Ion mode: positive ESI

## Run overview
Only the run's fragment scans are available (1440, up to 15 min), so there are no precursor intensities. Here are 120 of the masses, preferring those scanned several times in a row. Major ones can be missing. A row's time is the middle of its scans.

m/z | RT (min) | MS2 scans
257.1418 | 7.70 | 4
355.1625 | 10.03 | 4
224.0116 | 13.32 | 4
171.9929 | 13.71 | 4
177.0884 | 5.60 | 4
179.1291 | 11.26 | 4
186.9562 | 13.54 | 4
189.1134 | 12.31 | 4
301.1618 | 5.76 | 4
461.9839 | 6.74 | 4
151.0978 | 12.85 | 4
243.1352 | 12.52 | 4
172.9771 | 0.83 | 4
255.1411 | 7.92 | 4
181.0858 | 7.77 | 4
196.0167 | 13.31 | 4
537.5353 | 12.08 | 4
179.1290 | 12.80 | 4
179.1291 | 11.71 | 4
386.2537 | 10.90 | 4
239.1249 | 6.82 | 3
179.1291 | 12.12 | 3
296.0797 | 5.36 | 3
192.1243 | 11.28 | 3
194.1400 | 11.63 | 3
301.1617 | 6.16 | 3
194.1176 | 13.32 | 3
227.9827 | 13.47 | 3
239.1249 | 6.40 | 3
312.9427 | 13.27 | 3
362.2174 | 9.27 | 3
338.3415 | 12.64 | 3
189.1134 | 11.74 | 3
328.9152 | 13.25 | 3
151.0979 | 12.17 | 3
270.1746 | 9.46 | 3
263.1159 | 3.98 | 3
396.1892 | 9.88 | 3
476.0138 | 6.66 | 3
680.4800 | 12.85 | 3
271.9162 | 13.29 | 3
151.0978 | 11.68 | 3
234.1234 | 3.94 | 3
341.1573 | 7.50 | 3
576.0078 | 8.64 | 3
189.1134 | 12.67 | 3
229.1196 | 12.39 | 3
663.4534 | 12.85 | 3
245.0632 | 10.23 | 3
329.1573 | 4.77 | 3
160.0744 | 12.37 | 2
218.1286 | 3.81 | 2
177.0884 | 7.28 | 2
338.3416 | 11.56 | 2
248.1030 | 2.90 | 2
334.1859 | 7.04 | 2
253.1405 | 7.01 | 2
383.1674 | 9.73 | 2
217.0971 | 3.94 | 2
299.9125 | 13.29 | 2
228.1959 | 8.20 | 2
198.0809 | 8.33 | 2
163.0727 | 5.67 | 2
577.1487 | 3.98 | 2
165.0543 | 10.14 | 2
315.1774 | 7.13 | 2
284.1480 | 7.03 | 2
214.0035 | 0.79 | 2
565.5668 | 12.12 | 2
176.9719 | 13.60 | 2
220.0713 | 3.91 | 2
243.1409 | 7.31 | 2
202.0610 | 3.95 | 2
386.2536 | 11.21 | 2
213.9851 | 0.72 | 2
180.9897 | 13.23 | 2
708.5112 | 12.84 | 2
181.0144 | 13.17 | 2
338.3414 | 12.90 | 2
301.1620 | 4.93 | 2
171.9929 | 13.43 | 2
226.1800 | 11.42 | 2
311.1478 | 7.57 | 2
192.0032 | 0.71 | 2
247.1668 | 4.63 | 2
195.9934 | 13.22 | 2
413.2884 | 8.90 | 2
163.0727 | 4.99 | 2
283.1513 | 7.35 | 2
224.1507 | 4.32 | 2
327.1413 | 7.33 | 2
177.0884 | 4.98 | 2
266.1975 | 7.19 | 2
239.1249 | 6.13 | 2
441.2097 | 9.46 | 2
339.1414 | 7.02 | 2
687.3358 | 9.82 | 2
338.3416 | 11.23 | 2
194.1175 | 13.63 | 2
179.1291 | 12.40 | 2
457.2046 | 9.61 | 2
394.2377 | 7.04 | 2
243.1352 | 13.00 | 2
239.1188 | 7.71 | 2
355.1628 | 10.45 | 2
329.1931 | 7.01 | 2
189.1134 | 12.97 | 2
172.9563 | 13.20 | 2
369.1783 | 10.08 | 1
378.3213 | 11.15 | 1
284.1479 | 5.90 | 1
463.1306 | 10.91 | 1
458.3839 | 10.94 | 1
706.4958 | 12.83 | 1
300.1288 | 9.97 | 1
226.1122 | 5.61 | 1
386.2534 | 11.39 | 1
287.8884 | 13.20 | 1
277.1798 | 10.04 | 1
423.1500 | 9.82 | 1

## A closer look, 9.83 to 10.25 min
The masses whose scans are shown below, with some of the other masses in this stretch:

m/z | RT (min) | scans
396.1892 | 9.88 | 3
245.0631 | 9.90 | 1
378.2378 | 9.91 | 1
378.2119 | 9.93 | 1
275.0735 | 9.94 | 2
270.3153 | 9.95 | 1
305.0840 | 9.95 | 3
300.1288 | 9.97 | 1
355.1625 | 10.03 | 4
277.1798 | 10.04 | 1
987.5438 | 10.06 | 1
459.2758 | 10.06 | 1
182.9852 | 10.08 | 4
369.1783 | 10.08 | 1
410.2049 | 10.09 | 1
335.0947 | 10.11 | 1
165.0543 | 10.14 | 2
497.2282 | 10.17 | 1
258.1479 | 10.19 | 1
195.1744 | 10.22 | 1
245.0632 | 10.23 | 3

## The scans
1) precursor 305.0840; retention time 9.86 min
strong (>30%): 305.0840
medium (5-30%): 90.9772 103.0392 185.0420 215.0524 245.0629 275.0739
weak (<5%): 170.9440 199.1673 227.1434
Best ion formula, uncertain: C10H18NaO9+.
Fragment ions:
- 305.0840: precursor
- 275.0739: C9H16NaO8+ loss of CH2O
- 215.0524: C7H12NaO6+ loss of C3H6O3
- 185.0420: C6H10NaO5+ loss of C4H8O4
- 103.0392: C4H7O3+

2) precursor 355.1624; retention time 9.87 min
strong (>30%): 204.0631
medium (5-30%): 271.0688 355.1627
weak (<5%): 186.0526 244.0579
Composition C18H24N2NaO4+; not identified further. Likely class: Benzene and substituted derivatives.
Fragment ions:
- 355.1627: precursor
- 204.0631: C9H11NNaO3+ loss of C9H13NO

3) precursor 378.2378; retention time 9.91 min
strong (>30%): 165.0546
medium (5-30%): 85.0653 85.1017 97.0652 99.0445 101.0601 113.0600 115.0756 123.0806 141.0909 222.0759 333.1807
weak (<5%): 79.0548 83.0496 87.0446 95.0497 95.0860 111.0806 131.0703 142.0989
Losses from the precursor: C2H7N to 333.1807. By mass alone: 123.0806 C8H11O+, 115.0756 C6H11O2+, 113.0600 C6H9O2+, 101.0601 C5H9O2+, 99.0445 C5H7O2+, 97.0652 C6H9O+, 85.1017 C6H13+, 85.0653 C5H9O+. No formula scored well. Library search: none.

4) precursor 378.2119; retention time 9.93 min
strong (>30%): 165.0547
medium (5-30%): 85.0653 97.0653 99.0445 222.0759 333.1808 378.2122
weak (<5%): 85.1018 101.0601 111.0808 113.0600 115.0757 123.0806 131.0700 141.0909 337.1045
Composition C17H32NO8+; not identified further. This scan alone may not settle the call.
Chance of each structure for C17H28O8 [M+NH4]+:
- C(OCC(COCC1CO1)(COCC1CO1)COCC1CO1)C1CO1, p=0.20
- none of these, p=0.80
Fragment ions:
- 378.2122: precursor
- 165.0547: C9H9O3+
- 141.0909: C8H13O2+
- 99.0445: C5H7O2+
- 97.0653: C6H9O+
- 85.1018: C6H13+
- 85.0653: C5H9O+

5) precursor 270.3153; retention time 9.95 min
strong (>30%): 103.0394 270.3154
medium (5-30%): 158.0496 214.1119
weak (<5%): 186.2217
Best ion formula, uncertain: C18H40N+.

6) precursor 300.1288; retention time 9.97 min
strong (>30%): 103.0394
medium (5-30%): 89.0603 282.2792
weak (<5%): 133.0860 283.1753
Tentative formulas, best first: C10H22NO9+, score 0.83. If C10H22NO9+: assigned product ions: 133.0860 C6H13O3+, 103.0394 C4H7O3+, 89.0603 C4H9O2+. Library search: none.

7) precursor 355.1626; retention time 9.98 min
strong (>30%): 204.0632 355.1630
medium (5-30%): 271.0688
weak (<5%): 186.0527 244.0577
Composition C18H24N2NaO4+; not identified further. Likely class: Benzene and substituted derivatives.
Fragment ions:
- 355.1630: precursor
- 271.0688: C12H12N2NaO4+ loss of C6H12
- 204.0632: C9H11NNaO3+ loss of C9H13NO

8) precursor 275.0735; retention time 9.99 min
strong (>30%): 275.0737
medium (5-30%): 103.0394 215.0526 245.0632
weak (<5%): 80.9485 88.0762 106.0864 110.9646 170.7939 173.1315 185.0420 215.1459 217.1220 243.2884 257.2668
Best ion formula, uncertain: C9H16NaO8+.
Chance of each structure for C9H16O8 [M+Na]+:
- acetyloxymethoxymethoxymethoxymethoxymethyl acetate, CC(=O)OCOCOCOCOCOC(C)=O, p=0.18
- none of these, p=0.82
Fragment ions:
- 275.0737: precursor
- 245.0632: C8H14NaO7+ loss of CH2O
- 215.0526: C7H12NaO6+ loss of C2H4O2
- 185.0420: C6H10NaO5+ loss of C3H6O3
- 103.0394: C4H7O3+ loss of C5H9NaO5

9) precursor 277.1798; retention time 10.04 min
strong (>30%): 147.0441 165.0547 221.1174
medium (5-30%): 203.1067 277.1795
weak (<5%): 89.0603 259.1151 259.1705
[M+H]+ of C17H24O3; best candidate, uncertain: 3,5-Di-tert-butyl-4-hydroxycinnamic acid, (E)-, CC(C)(C)c1cc(C=CC(=O)O)cc(C(C)(C)C)c1O. Likely class: Cinnamic acids and derivatives.
Chance of each structure for C17H24O3 [M+H]+:
- 3,5-Di-tert-butyl-4-hydroxycinnamic acid, (E)-, CC(C)(C)c1cc(C=CC(=O)O)cc(C(C)(C)C)c1O, p=0.70
- 6,8-ditert-butyl-2-hydroxy-2,3-dihydrochromen-4-one, CC(C)(C)c1cc2c(c(C(C)(C)C)c1)OC(O)CC2=O, p=0.04
- none of these, p=0.26
Fragment ions:
- 277.1795: precursor
- 221.1174: C13H17O3+ loss of C4H8
- 203.1067: C13H15O2+ loss of C4H10O
- 165.0547: C9H9O3+ loss of C8H16
- 147.0441: C9H7O2+ loss of C8H18O

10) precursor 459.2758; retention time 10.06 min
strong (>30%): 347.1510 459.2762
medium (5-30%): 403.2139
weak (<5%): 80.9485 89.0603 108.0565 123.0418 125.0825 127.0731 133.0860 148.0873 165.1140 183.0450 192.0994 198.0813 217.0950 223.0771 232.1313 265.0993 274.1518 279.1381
Losses from the precursor: C4H8 to 403.2139. By mass alone: 89.0603 C4H9O2+. No formula scored well. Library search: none.

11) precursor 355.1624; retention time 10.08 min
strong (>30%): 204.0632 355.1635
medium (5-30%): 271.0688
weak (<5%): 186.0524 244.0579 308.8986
Best structure, with high confidence: Isoxaben, CCC(C)(CC)c1cc(NC(=O)c2c(OC)cccc2OC)on1 (C18H24N2O4, [M+Na]+). Likely class: Benzene and substituted derivatives.
Chance of each structure for C18H24N2O4 [M+Na]+:
- Isoxaben, CCC(C)(CC)c1cc(NC(=O)c2c(OC)cccc2OC)on1, p=0.93
- none of these, p=0.07
Fragment ions:
- 355.1635: precursor
- 271.0688: C12H12N2NaO4+ loss of C6H12
- 204.0632: C9H11NNaO3+ loss of C9H13NO

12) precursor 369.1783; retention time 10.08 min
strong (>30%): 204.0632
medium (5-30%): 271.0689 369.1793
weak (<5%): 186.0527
No formula scored well. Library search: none.

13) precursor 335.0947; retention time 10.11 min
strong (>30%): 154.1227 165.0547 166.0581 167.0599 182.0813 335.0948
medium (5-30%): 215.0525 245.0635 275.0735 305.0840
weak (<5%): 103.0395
Best ion formula, uncertain: C11H20NaO10+. This scan alone may not settle the call. Some main peaks are unassigned, so the spectrum may be mixed.

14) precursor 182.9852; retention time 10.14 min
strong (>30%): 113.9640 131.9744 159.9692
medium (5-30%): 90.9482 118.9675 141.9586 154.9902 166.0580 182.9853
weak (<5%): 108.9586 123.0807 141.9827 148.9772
Likely inorganic or metal-containing ion.

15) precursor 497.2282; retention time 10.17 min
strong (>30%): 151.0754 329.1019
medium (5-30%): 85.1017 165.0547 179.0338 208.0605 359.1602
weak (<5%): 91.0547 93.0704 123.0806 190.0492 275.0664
Best ion formula, uncertain: C27H33N2O7+.

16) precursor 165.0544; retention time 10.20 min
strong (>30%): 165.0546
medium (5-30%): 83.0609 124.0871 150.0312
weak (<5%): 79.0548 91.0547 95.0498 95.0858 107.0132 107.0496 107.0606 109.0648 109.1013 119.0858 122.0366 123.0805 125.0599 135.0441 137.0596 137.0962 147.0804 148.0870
Composition C9H9O3+; not identified further.

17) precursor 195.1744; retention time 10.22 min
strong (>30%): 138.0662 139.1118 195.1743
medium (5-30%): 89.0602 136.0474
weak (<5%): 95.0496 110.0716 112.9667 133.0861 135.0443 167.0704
Ion C13H23O+, likely [M+H]+ of C13H22O; structure open.
Fragment ions:
- 195.1743: precursor
- 139.1118: C9H15O+ loss of C4H8

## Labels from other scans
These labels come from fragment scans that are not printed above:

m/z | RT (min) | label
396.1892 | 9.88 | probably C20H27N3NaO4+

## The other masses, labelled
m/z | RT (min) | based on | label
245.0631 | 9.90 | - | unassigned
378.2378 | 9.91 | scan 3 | unassigned
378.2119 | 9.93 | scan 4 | probably C17H32NO8+
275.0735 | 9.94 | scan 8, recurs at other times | tentatively C9H16NaO8+ (perhaps background, or a peak's tail)
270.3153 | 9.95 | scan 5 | tentatively C18H40N+
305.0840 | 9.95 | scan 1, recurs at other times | tentatively C10H18NaO9+ (perhaps background, or a peak's tail)
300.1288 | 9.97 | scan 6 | unassigned
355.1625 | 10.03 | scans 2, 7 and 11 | Isoxaben, C18H24N2O4 [M+Na]+
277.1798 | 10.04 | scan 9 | tentatively 3,5-Di-tert-butyl-4-hydroxycinnamic acid, (E)-, C17H24O3 [M+H]+, usually a lab contaminant
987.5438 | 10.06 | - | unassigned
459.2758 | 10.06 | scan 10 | unassigned
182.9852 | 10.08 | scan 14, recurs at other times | probably an inorganic or metal-containing ion (perhaps background, or a peak's tail)
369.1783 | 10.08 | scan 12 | unassigned
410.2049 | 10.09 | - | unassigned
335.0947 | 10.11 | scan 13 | tentatively C11H20NaO10+ (the spectrum may be mixed)
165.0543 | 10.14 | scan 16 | probably C9H9O3+
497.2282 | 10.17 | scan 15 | tentatively C27H33N2O7+
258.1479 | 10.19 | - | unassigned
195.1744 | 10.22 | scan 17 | probably C13H22O [M+H]+
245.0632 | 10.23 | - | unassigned